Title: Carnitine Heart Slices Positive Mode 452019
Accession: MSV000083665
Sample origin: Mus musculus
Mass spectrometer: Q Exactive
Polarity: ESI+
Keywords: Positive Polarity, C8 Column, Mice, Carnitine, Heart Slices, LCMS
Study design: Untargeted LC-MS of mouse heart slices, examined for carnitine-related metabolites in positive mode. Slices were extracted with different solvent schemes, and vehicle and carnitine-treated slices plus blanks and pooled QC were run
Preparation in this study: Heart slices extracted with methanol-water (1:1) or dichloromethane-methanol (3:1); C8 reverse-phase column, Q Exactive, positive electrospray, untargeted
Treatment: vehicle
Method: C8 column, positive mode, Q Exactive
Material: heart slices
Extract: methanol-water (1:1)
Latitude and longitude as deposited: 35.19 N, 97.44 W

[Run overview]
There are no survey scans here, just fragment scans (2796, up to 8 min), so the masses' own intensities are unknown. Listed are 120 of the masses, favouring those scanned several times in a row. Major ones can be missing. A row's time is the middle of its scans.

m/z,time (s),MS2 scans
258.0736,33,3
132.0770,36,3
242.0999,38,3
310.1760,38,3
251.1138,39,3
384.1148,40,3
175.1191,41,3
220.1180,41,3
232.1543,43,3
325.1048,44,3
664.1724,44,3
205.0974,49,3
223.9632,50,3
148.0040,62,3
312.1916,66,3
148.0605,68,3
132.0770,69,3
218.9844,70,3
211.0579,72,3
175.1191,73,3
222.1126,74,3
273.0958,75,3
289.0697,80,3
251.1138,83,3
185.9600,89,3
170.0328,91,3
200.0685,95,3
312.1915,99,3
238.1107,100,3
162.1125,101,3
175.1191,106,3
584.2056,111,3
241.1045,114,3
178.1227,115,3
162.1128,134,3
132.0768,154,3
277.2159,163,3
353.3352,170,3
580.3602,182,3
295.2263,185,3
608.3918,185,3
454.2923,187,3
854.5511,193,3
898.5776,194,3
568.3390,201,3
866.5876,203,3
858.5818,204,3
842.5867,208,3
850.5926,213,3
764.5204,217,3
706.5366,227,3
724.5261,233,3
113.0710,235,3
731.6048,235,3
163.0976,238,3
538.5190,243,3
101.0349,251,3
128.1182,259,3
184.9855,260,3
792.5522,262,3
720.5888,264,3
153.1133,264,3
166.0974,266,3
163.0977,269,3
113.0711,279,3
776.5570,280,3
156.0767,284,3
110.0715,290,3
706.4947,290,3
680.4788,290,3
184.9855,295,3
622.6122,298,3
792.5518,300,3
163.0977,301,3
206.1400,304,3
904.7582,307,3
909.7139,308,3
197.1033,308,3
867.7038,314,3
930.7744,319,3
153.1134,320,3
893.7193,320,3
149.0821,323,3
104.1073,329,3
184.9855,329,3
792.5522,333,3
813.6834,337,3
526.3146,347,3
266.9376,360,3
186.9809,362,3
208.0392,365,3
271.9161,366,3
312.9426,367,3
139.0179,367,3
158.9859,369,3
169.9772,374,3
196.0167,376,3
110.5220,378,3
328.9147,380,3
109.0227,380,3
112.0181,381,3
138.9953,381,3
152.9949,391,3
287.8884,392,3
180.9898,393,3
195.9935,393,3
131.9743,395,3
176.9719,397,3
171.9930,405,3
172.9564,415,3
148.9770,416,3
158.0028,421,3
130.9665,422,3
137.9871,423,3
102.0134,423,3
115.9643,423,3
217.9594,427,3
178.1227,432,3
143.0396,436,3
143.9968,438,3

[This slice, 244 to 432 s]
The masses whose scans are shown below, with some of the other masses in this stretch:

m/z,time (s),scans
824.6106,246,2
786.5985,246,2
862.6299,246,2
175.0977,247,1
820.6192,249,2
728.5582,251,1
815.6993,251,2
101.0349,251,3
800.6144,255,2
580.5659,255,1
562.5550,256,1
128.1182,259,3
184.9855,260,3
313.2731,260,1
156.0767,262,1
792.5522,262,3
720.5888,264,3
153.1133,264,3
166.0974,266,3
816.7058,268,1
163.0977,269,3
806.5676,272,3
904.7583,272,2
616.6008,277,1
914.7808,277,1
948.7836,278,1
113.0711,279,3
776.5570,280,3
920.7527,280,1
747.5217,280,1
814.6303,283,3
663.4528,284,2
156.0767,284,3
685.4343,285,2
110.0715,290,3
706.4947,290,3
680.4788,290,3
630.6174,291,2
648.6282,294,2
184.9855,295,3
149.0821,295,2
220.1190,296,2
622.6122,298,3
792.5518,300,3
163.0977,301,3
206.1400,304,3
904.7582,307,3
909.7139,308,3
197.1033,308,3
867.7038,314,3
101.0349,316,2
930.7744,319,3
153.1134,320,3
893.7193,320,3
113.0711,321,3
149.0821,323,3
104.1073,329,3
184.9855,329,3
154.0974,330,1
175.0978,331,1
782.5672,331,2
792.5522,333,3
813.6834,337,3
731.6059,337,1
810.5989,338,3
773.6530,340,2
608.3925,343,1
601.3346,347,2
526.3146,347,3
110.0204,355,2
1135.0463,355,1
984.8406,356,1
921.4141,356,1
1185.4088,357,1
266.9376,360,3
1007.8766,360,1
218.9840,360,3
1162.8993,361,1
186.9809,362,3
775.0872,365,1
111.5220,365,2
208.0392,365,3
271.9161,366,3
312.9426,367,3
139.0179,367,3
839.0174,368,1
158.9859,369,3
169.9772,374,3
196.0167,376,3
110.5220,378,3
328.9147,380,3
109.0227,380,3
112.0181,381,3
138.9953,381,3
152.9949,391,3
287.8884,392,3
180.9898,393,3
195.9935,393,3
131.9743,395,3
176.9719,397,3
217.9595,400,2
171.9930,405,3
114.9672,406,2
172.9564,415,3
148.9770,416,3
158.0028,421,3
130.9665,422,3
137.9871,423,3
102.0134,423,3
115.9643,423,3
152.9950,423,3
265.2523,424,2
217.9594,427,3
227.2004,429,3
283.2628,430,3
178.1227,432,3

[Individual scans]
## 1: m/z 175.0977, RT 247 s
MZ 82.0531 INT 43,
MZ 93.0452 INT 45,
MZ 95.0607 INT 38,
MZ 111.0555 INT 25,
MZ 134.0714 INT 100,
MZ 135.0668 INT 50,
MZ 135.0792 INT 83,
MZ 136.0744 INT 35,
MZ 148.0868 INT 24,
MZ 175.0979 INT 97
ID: Ion formula C9H11N4+; adduct and structure open.
Annotated peaks:
- m/z 93.0452 C5H5N2+ (C4H6N2 lost)
- m/z 95.0607 C5H7N2+ (C4H4N2 lost)
- m/z 134.0714 C7H8N3+ (C2H3N lost)
- m/z 135.0668 C6H7N4+ (C3H4 lost)
- m/z 135.0792 C7H9N3+•
- m/z 136.0744 C6H8N4+•
- m/z 148.0868 C8H10N3+ (HCN lost)
- m/z 175.0979 precursor

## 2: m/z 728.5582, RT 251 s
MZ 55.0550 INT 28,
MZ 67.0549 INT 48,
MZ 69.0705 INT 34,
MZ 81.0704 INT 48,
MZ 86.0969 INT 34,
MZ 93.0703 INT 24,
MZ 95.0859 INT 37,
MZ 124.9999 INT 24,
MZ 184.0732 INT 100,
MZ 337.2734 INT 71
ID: Ion formula C41H79NO7P+; adduct and structure open. Likely class: Glycerophospholipids.
Annotated peaks:
- m/z 55.0550 C4H7+
- m/z 67.0549 C5H7+
- m/z 69.0705 C5H9+
- m/z 81.0704 C6H9+
- m/z 86.0969 C5H12N+
- m/z 93.0703 C7H9+
- m/z 95.0859 C7H11+
- m/z 124.9999 C2H6O4P+
- m/z 337.2734 C21H37O3+

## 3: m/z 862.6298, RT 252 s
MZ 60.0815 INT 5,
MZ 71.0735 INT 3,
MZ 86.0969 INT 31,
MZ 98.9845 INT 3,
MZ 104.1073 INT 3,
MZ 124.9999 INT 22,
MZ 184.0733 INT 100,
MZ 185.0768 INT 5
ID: PC 42:6, C50H88NO8P, [M+H]+; phosphatidylcholine by its class-specific fragments.
Annotated peaks:
- m/z 60.0815 C3H10N+
- m/z 86.0969 C5H12N+
- m/z 124.9999 C2H6O4P+

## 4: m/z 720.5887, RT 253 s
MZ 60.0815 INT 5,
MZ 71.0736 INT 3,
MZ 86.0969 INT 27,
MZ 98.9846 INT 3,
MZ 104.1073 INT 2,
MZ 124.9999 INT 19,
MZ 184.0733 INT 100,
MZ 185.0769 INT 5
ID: ether phosphatidylcholine; PC O-32:0; C40H82NO7P; [M+H]+.
Annotated peaks:
- m/z 60.0815 C3H10N+
- m/z 86.0969 C5H12N+
- m/z 124.9999 C2H6O4P+

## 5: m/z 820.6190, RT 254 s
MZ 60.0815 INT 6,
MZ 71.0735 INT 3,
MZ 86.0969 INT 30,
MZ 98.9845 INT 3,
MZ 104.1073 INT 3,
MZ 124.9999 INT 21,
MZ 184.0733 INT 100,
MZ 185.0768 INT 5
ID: Lipid: PC O-40:6 (C48H86NO7P, [M+H]+).
Annotated peaks:
- m/z 60.0815 C3H10N+
- m/z 86.0969 C5H12N+
- m/z 124.9999 C2H6O4P+

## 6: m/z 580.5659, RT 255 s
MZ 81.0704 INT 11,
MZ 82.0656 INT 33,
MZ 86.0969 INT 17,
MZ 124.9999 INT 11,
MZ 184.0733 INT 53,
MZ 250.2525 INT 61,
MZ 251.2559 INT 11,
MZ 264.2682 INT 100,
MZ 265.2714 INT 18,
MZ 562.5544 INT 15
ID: [M+H]+ of Cer 37:1;O2, C37H73NO3 (rule-based lipid annotation). Sum composition; the individual chains are not resolved.
Annotated peaks:
- m/z 81.0704 C6H9+
- m/z 82.0656 C5H8N+
- m/z 250.2525 C17H32N+
- m/z 264.2682 C18H34N+

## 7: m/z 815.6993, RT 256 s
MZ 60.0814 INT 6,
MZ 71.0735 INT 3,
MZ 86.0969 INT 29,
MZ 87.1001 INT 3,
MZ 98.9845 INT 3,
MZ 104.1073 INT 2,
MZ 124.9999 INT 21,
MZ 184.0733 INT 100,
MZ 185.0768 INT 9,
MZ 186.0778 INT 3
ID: SM 42:1;O2, C47H95N2O6P, [M+H]+; sphingomyelin by its class-specific fragments.
Annotated peaks:
- m/z 60.0814 C3H10N+
- m/z 86.0969 C5H12N+
- m/z 124.9999 C2H6O4P+

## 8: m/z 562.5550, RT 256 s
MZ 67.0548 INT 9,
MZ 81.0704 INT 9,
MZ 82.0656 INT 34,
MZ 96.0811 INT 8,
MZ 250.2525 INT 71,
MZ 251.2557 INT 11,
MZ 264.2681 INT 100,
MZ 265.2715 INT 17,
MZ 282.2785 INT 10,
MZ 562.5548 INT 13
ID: Elutes with scan 6, and the two masses fit one molecule, C37H73NO3, as [M+H]+ there and [M+H-H2O]+ here. Fragments are those of a ceramide. Mass fits Cer 37:1;O2, C37H73NO3, as [M+H-H2O]+.
Annotated peaks:
- m/z 67.0548 C5H7+
- m/z 81.0704 C6H9+
- m/z 82.0656 C5H8N+
- m/z 96.0811 C6H10N+
- m/z 250.2525 C17H32N+
- m/z 264.2681 C18H34N+
- m/z 562.5548 precursor

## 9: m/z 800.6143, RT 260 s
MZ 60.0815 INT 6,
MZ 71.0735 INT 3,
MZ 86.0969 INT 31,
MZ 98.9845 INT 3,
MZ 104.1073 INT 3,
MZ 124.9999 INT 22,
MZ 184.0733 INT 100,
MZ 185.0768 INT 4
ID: Ion formula C45H87NO8P+; adduct and structure open. Likely class: Glycerophospholipids.
Annotated peaks:
- m/z 60.0815 C3H10N+
- m/z 86.0969 C5H12N+
- m/z 124.9999 C2H6O4P+

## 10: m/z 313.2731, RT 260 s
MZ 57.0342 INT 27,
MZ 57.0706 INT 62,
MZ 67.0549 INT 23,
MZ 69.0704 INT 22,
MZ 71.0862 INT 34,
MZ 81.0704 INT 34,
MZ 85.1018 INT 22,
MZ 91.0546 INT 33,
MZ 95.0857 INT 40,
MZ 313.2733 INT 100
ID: Ion formula C19H37O3+; adduct and structure open. Likely class: Glycerolipids.
Annotated peaks:
- m/z 57.0342 C3H5O+
- m/z 57.0706 C4H9+
- m/z 67.0549 C5H7+
- m/z 69.0704 C5H9+
- m/z 71.0862 C5H11+
- m/z 81.0704 C6H9+
- m/z 85.1018 C6H13+
- m/z 91.0546 C7H7+
- m/z 95.0857 C7H11+
- m/z 313.2733 precursor

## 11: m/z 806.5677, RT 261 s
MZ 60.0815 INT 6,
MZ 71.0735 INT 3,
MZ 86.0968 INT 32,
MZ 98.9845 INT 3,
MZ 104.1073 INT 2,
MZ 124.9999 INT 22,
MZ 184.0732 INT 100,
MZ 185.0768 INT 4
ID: PC 38:6, C46H80NO8P, [M+H]+; phosphatidylcholine by its class-specific fragments.
Annotated peaks:
- m/z 60.0815 C3H10N+
- m/z 86.0968 C5H12N+
- m/z 124.9999 C2H6O4P+

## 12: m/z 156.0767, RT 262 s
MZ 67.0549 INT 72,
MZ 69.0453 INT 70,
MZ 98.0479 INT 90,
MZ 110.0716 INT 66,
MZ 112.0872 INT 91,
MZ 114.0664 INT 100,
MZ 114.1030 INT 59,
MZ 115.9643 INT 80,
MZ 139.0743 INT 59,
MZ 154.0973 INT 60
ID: Ion formula C6H10N3O2+; adduct and structure open.
Chance of each structure for C6H9N3O2 [M+H]+:
- 0.13 histidine, NC(Cc1c[nH]cn1)C(=O)O
- 0.87 something else
Annotated peaks:
- m/z 67.0549 C5H7+ (CH3N3O2 lost)
- m/z 69.0453 C3H5N2+ (C3H5NO2 lost)
- m/z 110.0716 C5H8N3+ (CH2O2 lost)
- m/z 112.0872 C5H10N3+ (CO2 lost)
- m/z 114.0664 C4H8N3O+ (C2H2O lost)
- m/z 139.0743 C6H9N3O+•

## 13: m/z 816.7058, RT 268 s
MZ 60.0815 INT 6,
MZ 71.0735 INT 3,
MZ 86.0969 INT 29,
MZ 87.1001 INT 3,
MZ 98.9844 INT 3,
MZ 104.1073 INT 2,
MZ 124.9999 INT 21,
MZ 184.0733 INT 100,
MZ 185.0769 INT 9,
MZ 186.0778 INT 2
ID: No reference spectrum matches. No formula scored well. Small ions: 86.0969 C5H12N+, 60.0815 C3H10N+.

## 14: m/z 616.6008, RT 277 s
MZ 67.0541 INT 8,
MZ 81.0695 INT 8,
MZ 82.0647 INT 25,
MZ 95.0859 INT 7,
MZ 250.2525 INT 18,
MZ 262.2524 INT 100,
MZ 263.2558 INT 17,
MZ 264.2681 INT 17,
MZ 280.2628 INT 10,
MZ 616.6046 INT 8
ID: Ion formula C41H78NO2+; adduct and structure open.

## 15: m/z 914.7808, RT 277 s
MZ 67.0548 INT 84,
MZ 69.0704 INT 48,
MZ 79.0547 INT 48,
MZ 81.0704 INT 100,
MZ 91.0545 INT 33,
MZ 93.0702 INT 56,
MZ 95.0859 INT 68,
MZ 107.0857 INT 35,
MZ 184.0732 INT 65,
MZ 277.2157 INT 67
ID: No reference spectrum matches. No formula scored well. Small ions: 107.0857 C8H11+, 95.0859 C7H11+, 93.0702 C7H9+, 91.0545 C7H7+, 81.0704 C6H9+, 79.0547 C6H7+, 69.0704 C5H9+, 67.0548 C5H7+. Often a marker: 91.0545 (benzyl or tropylium); isomers are possible.

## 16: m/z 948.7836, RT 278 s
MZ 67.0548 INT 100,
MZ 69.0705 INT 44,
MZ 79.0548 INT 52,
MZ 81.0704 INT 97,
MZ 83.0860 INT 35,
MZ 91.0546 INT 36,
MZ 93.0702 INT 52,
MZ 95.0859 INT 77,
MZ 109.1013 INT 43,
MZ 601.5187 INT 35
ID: Tentative composition C57H106NO9+. Another ion of the same compound would help confirm this.
Annotated peaks:
- m/z 67.0548 C5H7+
- m/z 69.0705 C5H9+
- m/z 79.0548 C6H7+
- m/z 81.0704 C6H9+
- m/z 83.0860 C6H11+
- m/z 91.0546 C7H7+
- m/z 93.0702 C7H9+
- m/z 95.0859 C7H11+
- m/z 109.1013 C8H13+
- m/z 601.5187 C39H69O4+

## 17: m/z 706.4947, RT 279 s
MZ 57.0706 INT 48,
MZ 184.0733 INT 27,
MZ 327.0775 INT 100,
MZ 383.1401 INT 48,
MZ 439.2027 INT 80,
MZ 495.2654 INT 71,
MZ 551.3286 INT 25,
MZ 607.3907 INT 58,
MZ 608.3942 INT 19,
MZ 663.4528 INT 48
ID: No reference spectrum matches. No formula scored well. Small ions: 57.0706 C4H9+.

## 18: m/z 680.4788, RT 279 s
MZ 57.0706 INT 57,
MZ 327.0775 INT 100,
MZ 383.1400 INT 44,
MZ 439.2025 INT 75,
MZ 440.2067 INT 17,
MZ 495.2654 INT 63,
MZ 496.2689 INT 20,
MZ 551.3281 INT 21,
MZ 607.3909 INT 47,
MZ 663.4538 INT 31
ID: [M+NH4]+ of C42H63O4P, probably Tris(2,4-di-tert-butylphenyl)phosphate, CC(C)(C)c1ccc(OP(=O)(Oc2ccc(C(C)(C)C)cc2C(C)(C)C)Oc2ccc(C(C)(C)C)cc2C(C)(C)C)c(C(C)(C)C)c1. Likely class: Organic phosphoric acids and derivatives.
Chance of each structure for C42H63O4P [M+NH4]+:
- 0.72 Tris(2,4-di-tert-butylphenyl)phosphate, CC(C)(C)c1ccc(OP(=O)(Oc2ccc(C(C)(C)C)cc2C(C)(C)C)Oc2ccc(C(C)(C)C)cc2C(C)(C)C)c(C(C)(C)C)c1
- 0.28 something else
Annotated peaks:
- m/z 57.0706 C4H9+ (*C(C)(C)C)
- m/z 327.0775 C18H16O4P+
- m/z 495.2654 C30H40O4P+
- m/z 551.3281 C34H48O4P+
- m/z 607.3909 C38H56O4P+ (C4H11N lost)
- m/z 663.4538 C42H64O4P+ (NH3 lost)

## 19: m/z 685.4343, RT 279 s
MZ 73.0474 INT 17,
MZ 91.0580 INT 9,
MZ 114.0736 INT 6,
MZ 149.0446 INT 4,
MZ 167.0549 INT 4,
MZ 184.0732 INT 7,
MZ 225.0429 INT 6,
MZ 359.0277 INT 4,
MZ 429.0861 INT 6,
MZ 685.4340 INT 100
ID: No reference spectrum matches. No formula scored well.

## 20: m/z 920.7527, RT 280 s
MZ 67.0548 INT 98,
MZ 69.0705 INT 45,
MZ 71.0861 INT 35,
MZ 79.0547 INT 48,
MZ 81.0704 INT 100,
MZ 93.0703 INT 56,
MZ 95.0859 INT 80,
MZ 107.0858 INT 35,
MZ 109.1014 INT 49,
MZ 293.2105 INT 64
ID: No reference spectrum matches. No formula scored well. Small ions: 109.1014 C8H13+, 107.0858 C8H11+, 95.0859 C7H11+, 93.0703 C7H9+, 81.0704 C6H9+, 79.0547 C6H7+, 71.0861 C5H11+, 69.0705 C5H9+, 67.0548 C5H7+.

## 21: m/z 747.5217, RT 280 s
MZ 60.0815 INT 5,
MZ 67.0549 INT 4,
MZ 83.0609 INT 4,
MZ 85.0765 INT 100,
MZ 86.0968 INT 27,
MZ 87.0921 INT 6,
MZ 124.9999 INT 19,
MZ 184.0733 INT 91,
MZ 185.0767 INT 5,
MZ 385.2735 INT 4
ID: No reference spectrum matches. No formula scored well. Small ions: 87.0921 C4H11N2+, 86.0968 C5H12N+, 85.0765 C4H9N2+, 60.0815 C3H10N+.

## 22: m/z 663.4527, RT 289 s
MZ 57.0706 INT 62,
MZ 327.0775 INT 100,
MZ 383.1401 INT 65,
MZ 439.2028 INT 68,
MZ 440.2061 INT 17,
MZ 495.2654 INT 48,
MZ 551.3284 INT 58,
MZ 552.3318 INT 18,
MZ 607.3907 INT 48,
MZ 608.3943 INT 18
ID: Level 3: C42H63O4P | [M+H]+ | Tris(2,4-di-tert-butylphenyl)phosphate or isomer | C(C)(C)(C)c1ccc(OP(=O)(Oc2ccc(C(C)(C)C)cc2C(C)(C)C)Oc2ccc(C(C)(C)C)cc2C(C)(C)C)c(C(C)(C)C)c1.
Annotated peaks:
- m/z 383.1401 C22H24O4P+
- m/z 439.2028 C26H32O4P+
- m/z 495.2654 C30H40O4P+
- m/z 551.3284 C34H48O4P+
- m/z 607.3907 C38H56O4P+ (C4H8 lost)

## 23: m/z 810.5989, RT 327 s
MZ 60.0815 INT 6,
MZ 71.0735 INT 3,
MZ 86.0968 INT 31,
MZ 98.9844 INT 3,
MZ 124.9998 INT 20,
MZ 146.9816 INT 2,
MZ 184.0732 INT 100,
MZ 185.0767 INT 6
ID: C46H85NO8P+; most likely C46H84NO8P as [M+H]+. No structure assigned. Likely class: Glycerophospholipids.
Annotated peaks:
- m/z 60.0815 C3H10N+
- m/z 86.0968 C5H12N+
- m/z 124.9998 C2H6O4P+

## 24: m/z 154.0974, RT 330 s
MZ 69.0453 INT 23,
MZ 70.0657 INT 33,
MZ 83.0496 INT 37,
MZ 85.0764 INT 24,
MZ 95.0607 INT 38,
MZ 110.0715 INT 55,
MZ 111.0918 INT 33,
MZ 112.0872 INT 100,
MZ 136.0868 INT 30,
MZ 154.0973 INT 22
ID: Ion formula C7H12N3O+; adduct and structure open.
Annotated peaks:
- m/z 69.0453 C3H5N2+ (C4H7NO lost)
- m/z 70.0657 C4H8N+ (C3H4N2O lost)
- m/z 83.0496 C5H7O+ (C2H5N3 lost)
- m/z 85.0764 C4H9N2+ (C3H3NO lost)
- m/z 95.0607 C5H7N2+ (C2H5NO lost)
- m/z 110.0715 C5H8N3+ (C2H4O lost)
- m/z 111.0918 C6H11N2+ (HNCO lost)
- m/z 112.0872 C5H10N3+ (C2H2O lost)
- m/z 136.0868 C7H10N3+ (H2O lost)
- m/z 154.0973 precursor

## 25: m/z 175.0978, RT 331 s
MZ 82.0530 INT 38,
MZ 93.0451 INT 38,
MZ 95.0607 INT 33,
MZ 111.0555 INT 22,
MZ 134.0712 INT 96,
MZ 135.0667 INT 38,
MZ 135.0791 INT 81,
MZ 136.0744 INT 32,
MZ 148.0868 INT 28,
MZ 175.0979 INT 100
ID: Ion formula C9H11N4+; adduct and structure open.
Annotated peaks:
- m/z 93.0451 C5H5N2+ (C4H6N2 lost)
- m/z 95.0607 C5H7N2+ (C4H4N2 lost)
- m/z 134.0712 C7H8N3+ (C2H3N lost)
- m/z 135.0667 C6H7N4+ (C3H4 lost)
- m/z 135.0791 C7H9N3+•
- m/z 136.0744 C6H8N4+•
- m/z 148.0868 C8H10N3+ (HCN lost)
- m/z 175.0979 precursor

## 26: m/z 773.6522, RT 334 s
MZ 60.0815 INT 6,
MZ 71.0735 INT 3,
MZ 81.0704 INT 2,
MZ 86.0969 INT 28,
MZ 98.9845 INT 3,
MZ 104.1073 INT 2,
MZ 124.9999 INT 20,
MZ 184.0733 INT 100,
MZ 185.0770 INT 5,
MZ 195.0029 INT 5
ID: SM 39:1;O2, C44H89N2O6P, [M+H]+; sphingomyelin by its class-specific fragments.
Annotated peaks:
- m/z 60.0815 C3H10N+
- m/z 86.0969 C5H12N+
- m/z 124.9999 C2H6O4P+

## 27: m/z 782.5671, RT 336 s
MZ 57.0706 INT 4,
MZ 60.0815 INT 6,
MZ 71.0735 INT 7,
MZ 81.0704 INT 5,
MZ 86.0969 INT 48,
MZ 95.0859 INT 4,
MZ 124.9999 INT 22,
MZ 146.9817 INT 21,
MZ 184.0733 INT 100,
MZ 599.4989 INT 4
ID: Ion formula C42H82NNaO8P+; adduct and structure open. Likely class: Glycerophospholipids.
Annotated peaks:
- m/z 57.0706 C4H9+
- m/z 60.0815 C3H10N+
- m/z 81.0704 C6H9+
- m/z 86.0969 C5H12N+
- m/z 95.0859 C7H11+
- m/z 146.9817 C2H5NaO4P+

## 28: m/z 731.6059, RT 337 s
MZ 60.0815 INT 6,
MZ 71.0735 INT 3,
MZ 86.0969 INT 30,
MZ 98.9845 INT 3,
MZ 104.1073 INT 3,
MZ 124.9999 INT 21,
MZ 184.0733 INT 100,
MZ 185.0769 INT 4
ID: Fragments are those of a sphingomyelin. Mass fits SM 36:1;O2, C41H83N2O6P, as [M+H]+.
Annotated peaks:
- m/z 60.0815 C3H10N+
- m/z 86.0969 C5H12N+
- m/z 124.9999 C2H6O4P+

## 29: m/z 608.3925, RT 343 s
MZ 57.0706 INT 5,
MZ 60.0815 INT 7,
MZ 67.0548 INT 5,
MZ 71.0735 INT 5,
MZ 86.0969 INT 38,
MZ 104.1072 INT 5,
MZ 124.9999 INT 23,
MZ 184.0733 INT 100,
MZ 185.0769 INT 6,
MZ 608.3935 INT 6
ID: C30H59NO9P+; most likely C30H58NO9P as [M+H]+. No structure assigned. Likely class: Glycerophospholipids.
Annotated peaks:
- m/z 57.0706 C4H9+
- m/z 60.0815 C3H10N+
- m/z 67.0548 C5H7+
- m/z 86.0969 C5H12N+
- m/z 104.1072 C5H14NO+
- m/z 124.9999 C2H6O4P+
- m/z 608.3935 precursor

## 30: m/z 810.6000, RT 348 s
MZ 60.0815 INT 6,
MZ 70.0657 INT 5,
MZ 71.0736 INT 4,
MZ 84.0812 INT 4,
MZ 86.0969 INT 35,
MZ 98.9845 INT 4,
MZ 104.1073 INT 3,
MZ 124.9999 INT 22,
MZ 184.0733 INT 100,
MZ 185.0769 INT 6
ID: C46H85NO8P+; most likely C46H84NO8P as [M+H]+. No structure assigned.
Annotated peaks:
- m/z 60.0815 C3H10N+
- m/z 70.0657 C4H8N+
- m/z 86.0969 C5H12N+
- m/z 124.9999 C2H6O4P+

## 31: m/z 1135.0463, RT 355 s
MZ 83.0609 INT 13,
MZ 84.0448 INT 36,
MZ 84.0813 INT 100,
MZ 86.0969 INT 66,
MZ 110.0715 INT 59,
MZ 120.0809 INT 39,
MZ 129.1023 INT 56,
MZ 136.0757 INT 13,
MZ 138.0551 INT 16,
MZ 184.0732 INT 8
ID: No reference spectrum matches. No formula scored well. Small ions: 120.0809 C8H10N+, 110.0715 C5H8N3+, 86.0969 C5H12N+, 84.0813 C5H10N+, 84.0448 C4H6NO+, 83.0609 C4H7N2+. Often a marker: 120.0809 (phenylalanine immonium), 110.0715 (histidine immonium), 84.0813 (lysine or pipecolate immonium); isomers are possible.

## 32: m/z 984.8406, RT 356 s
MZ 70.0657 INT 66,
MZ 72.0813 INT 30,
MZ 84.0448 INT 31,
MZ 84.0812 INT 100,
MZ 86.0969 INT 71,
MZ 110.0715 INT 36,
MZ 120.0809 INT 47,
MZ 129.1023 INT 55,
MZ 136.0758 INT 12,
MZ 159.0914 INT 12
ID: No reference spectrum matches. No formula scored well. Small ions: 159.0914 C10H11N2+, 120.0809 C8H10N+, 110.0715 C5H8N3+, 86.0969 C5H12N+, 84.0812 C5H10N+, 84.0448 C4H6NO+, 72.0813 C4H10N+, 70.0657 C4H8N+. Often a marker: 120.0809 (phenylalanine immonium), 110.0715 (histidine immonium), 84.0812 (lysine or pipecolate immonium); isomers are possible.

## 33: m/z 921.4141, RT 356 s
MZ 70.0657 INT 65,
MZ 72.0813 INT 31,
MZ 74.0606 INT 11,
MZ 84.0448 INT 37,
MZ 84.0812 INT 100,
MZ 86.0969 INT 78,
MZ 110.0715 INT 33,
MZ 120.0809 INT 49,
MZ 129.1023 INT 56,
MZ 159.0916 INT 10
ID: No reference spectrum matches. No formula scored well. Small ions: 159.0916 C10H11N2+, 120.0809 C8H10N+, 110.0715 C5H8N3+, 86.0969 C5H12N+, 84.0812 C5H10N+, 84.0448 C4H6NO+, 74.0606 C3H8NO+, 72.0813 C4H10N+, 70.0657 C4H8N+. Often a marker: 120.0809 (phenylalanine immonium), 110.0715 (histidine immonium), 84.0812 (lysine or pipecolate immonium); isomers are possible.

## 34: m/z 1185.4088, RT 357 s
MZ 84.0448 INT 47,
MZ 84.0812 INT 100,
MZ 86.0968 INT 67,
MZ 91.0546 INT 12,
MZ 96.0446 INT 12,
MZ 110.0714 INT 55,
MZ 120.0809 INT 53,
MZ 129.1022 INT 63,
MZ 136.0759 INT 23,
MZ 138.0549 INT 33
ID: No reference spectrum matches. No formula scored well. Small ions: 136.0759 C8H10NO+, 120.0809 C8H10N+, 110.0714 C5H8N3+, 96.0446 C5H6NO+, 91.0546 C7H7+, 86.0968 C5H12N+, 84.0812 C5H10N+, 84.0448 C4H6NO+. Often a marker: 136.0759 (tyrosine immonium), 120.0809 (phenylalanine immonium), 110.0714 (histidine immonium); isomers are possible.

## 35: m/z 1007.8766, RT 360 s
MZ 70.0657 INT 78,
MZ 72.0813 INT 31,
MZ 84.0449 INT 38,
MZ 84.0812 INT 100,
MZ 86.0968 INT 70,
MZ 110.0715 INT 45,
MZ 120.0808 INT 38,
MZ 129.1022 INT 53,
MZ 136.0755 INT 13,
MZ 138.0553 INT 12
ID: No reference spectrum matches. No formula scored well. Small ions: 138.0553 C7H8NO2+, 120.0808 C8H10N+, 110.0715 C5H8N3+, 86.0968 C5H12N+, 84.0812 C5H10N+, 84.0449 C4H6NO+, 72.0813 C4H10N+, 70.0657 C4H8N+. Often a marker: 120.0808 (phenylalanine immonium), 110.0715 (histidine immonium), 84.0812 (lysine or pipecolate immonium); isomers are possible.

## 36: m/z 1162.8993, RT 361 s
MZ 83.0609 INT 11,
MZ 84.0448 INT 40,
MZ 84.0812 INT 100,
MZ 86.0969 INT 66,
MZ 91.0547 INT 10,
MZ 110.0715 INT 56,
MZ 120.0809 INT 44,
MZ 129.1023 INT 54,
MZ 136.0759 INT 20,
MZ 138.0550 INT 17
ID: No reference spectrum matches. No formula scored well. Small ions: 120.0809 C8H10N+, 110.0715 C5H8N3+, 91.0547 C7H7+, 86.0969 C5H12N+, 84.0812 C5H10N+, 84.0448 C4H6NO+, 83.0609 C4H7N2+. Often a marker: 120.0809 (phenylalanine immonium), 110.0715 (histidine immonium), 84.0812 (lysine or pipecolate immonium); isomers are possible.

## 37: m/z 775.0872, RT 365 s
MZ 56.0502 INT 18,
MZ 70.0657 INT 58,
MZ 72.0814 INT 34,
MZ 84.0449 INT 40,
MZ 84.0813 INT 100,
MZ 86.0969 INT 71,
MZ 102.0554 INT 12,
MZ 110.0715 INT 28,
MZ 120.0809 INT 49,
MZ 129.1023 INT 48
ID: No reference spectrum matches. No formula scored well. Small ions: 120.0809 C8H10N+, 110.0715 C5H8N3+, 102.0554 C4H8NO2+, 86.0969 C5H12N+, 84.0813 C5H10N+, 84.0449 C4H6NO+, 72.0814 C4H10N+, 70.0657 C4H8N+, 56.0502 C3H6N+. Often a marker: 120.0809 (phenylalanine immonium), 110.0715 (histidine immonium), 84.0813 (lysine or pipecolate immonium); isomers are possible.

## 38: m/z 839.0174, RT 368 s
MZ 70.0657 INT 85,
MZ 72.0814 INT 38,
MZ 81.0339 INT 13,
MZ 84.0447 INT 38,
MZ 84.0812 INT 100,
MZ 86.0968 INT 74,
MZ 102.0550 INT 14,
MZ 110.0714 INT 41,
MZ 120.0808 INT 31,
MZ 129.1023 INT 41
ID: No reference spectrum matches. No formula scored well. Small ions: 120.0808 C8H10N+, 110.0714 C5H8N3+, 102.0550 C4H8NO2+, 86.0968 C5H12N+, 84.0812 C5H10N+, 84.0447 C4H6NO+, 81.0339 C5H5O+, 72.0814 C4H10N+, 70.0657 C4H8N+. Often a marker: 120.0808 (phenylalanine immonium), 110.0714 (histidine immonium), 84.0812 (lysine or pipecolate immonium); isomers are possible.

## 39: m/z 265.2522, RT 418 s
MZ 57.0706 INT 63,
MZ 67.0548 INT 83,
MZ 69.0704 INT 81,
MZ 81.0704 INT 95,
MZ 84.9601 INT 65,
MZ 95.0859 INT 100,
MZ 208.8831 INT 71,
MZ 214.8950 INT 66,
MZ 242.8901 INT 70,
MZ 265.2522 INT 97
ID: Ion formula C18H33O+; adduct and structure open. Likely class: Fatty Acyls.
Annotated peaks:
- m/z 57.0706 C4H9+
- m/z 67.0548 C5H7+
- m/z 69.0704 C5H9+
- m/z 81.0704 C6H9+
- m/z 95.0859 C7H11+
- m/z 265.2522 precursor

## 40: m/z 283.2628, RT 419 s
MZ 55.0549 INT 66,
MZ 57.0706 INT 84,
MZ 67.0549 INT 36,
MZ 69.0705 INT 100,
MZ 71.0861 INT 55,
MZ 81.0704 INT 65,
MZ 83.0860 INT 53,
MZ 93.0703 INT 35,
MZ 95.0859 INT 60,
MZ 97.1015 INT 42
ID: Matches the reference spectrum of FA 18:1: C18H34O2, ion [M+H]+.
Annotated peaks:
- m/z 55.0549 C4H7+
- m/z 57.0706 C4H9+
- m/z 67.0549 C5H7+
- m/z 69.0705 C5H9+
- m/z 71.0861 C5H11+
- m/z 81.0704 C6H9+
- m/z 83.0860 C6H11+
- m/z 93.0703 C7H9+
- m/z 95.0859 C7H11+
- m/z 97.1015 C7H13+

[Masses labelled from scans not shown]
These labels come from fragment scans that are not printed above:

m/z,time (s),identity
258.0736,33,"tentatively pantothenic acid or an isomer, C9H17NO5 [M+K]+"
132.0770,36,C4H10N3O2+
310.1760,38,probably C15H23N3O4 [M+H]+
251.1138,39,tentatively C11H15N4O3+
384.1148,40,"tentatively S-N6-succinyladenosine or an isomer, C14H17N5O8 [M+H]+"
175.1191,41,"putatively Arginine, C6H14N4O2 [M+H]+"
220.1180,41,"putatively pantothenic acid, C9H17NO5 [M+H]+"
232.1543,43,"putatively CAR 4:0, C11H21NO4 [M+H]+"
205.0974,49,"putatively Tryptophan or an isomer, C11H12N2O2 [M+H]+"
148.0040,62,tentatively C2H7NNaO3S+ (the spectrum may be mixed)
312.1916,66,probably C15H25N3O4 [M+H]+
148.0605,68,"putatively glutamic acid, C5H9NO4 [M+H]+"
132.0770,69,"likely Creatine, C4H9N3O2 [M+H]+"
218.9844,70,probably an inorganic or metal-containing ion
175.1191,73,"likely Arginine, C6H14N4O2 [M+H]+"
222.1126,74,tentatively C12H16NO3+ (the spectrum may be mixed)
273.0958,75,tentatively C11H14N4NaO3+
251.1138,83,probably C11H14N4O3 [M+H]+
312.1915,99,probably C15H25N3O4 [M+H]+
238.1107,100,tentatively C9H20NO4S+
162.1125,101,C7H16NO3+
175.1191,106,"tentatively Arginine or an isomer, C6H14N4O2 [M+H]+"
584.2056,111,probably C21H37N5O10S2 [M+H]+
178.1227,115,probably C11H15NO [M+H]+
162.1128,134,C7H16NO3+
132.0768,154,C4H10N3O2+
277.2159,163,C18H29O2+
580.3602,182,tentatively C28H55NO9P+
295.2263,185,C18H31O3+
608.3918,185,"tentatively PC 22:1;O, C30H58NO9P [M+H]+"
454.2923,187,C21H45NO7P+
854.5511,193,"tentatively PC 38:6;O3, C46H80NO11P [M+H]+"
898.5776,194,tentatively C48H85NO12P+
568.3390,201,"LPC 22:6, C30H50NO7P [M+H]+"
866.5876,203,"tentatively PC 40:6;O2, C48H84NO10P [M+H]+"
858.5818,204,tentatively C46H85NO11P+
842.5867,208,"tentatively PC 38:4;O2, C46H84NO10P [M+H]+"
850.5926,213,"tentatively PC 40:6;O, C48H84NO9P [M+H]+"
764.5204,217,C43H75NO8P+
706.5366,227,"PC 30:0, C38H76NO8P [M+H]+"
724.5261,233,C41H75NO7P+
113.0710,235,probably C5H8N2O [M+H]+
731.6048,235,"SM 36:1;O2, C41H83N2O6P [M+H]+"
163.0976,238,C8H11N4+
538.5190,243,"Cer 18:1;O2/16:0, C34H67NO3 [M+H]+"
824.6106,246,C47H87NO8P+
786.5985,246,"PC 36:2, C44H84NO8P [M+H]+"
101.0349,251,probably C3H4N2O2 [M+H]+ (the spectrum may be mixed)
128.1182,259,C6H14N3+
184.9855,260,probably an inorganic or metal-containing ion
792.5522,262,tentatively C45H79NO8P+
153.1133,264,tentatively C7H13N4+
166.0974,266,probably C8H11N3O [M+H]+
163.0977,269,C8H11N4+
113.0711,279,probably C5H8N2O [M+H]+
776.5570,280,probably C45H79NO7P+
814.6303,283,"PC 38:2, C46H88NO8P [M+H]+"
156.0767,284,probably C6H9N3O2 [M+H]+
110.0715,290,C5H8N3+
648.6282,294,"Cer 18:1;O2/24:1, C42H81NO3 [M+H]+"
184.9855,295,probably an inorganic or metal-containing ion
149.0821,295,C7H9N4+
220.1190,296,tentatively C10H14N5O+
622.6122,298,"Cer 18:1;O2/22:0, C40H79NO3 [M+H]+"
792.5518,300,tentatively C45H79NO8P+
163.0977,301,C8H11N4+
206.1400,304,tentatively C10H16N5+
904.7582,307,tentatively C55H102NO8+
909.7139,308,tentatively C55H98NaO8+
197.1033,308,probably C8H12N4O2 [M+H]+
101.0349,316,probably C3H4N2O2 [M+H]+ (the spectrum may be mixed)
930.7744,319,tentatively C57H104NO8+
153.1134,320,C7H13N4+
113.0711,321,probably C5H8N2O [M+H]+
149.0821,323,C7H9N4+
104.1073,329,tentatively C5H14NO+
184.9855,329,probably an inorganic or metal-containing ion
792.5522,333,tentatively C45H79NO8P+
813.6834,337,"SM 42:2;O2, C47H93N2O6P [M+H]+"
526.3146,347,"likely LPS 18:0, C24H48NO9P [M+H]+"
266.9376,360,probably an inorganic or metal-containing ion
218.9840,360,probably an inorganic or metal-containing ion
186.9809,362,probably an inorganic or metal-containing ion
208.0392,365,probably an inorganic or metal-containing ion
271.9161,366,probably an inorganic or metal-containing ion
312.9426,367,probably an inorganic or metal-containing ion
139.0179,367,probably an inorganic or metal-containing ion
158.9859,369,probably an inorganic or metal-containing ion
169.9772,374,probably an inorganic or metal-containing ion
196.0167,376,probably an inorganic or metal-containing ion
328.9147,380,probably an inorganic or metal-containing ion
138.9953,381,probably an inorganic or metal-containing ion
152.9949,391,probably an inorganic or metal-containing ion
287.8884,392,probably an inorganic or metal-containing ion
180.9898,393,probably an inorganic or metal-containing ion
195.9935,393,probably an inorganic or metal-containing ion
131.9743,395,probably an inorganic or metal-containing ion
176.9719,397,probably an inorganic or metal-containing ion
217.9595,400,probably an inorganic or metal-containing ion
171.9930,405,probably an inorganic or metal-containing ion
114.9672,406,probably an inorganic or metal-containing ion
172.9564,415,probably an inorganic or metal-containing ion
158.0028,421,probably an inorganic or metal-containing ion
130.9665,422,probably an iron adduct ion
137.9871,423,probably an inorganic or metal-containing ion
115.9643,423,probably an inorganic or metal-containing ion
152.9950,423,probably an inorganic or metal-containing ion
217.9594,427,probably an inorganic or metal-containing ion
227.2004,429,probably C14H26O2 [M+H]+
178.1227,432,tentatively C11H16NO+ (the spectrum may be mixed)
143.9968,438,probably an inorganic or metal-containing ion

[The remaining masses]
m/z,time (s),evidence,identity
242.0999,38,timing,probably [M+Na]+ of the molecule that gives 220.1180 (putatively pantothenic acid)
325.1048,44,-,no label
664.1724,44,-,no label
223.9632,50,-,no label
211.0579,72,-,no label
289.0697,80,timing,probably [M+K]+ of the molecule that gives 251.1138 (C11H14N4O3)
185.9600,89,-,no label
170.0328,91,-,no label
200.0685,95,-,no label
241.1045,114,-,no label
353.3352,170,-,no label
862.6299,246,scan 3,"PC 42:6, C50H88NO8P [M+H]+"
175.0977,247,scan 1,C9H11N4+
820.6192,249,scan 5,"PC O-40:6, C48H86NO7P [M+H]+"
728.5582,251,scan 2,C41H79NO7P+
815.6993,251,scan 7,"SM 42:1;O2, C47H95N2O6P [M+H]+"
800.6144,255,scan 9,C45H87NO8P+
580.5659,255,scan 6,"Cer 37:1;O2, C37H73NO3 [M+H]+"
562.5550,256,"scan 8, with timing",probably [M+H-H2O]+ of the molecule that gives 580.5659 (Cer 37:1;O2)
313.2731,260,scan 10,C19H37O3+
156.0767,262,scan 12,C6H10N3O2+
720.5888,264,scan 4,"PC O-32:0, C40H82NO7P [M+H]+"
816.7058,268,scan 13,no label
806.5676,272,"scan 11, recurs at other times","PC 38:6, C46H80NO8P [M+H]+ (perhaps background, or a peak's tail)"
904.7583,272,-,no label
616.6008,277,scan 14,probably C41H78NO2+
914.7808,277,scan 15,no label
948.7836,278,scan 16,tentatively C57H106NO9+
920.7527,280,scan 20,no label
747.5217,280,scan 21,no label
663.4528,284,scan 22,"tentatively Tris(2,4-di-tert-butylphenyl)phosphate or an isomer, C42H63O4P [M+H]+, usually a lab contaminant"
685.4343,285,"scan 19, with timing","probably [M+Na]+ of the molecule that gives 663.4528 (tentatively Tris(2,4-di-tert-butylphenyl)phosphate or an isomer), usually a lab contaminant"
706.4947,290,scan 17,no label
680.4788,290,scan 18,"likely Tris(2,4-di-tert-butylphenyl)phosphate, C42H63O4P [M+NH4]+, usually a lab contaminant"
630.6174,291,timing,probably [M+H-H2O]+ of the molecule that gives 648.6282 (Cer 18:1;O2/24:1)
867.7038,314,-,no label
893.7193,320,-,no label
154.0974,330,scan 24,C7H12N3O+
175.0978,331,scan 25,C9H11N4+
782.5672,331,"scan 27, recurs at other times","C42H82NNaO8P+ (perhaps background, or a peak's tail)"
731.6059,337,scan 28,"SM 36:1;O2, C41H83N2O6P [M+H]+"
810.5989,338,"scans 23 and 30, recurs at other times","probably C46H84NO8P [M+H]+ (perhaps background, or a peak's tail)"
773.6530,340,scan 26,"SM 39:1;O2, C44H89N2O6P [M+H]+"
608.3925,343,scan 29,probably C30H58NO9P [M+H]+
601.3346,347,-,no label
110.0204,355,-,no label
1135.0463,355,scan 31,no label
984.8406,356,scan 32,no label
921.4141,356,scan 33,no label
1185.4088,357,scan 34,no label
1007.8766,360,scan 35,no label
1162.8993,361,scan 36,no label
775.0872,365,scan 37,no label
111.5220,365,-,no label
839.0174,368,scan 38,no label
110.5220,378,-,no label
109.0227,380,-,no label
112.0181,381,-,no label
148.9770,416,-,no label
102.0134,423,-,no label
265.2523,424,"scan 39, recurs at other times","C18H33O+ (perhaps background, or a peak's tail)"
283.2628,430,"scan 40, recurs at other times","putatively FA 18:1, C18H34O2 [M+H]+ (perhaps background, or a peak's tail)"
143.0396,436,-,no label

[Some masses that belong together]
- At 41 s, 2 masses probably come from one molecule, putatively pantothenic acid (C9H17NO5): 220.1180 [M+H]+ and 242.0999 [M+Na]+.
- At 83 s, 2 masses probably come from one molecule, C11H14N4O3: 251.1138 [M+H]+ and 289.0697 [M+K]+.
- At 255 s, 2 masses probably come from one molecule, Cer 37:1;O2 (C37H73NO3): 580.5659 [M+H]+ and 562.5550 [M+H-H2O]+.
- At 284 s, 2 masses probably come from one molecule, tentatively Tris(2,4-di-tert-butylphenyl)phosphate or an isomer (C42H63O4P), usually a lab contaminant: 663.4528 [M+H]+ and 685.4343 [M+Na]+.
- At 294 s, 2 masses probably come from one molecule, Cer 18:1;O2/24:1 (C42H81NO3): 648.6282 [M+H]+ and 630.6174 [M+H-H2O]+.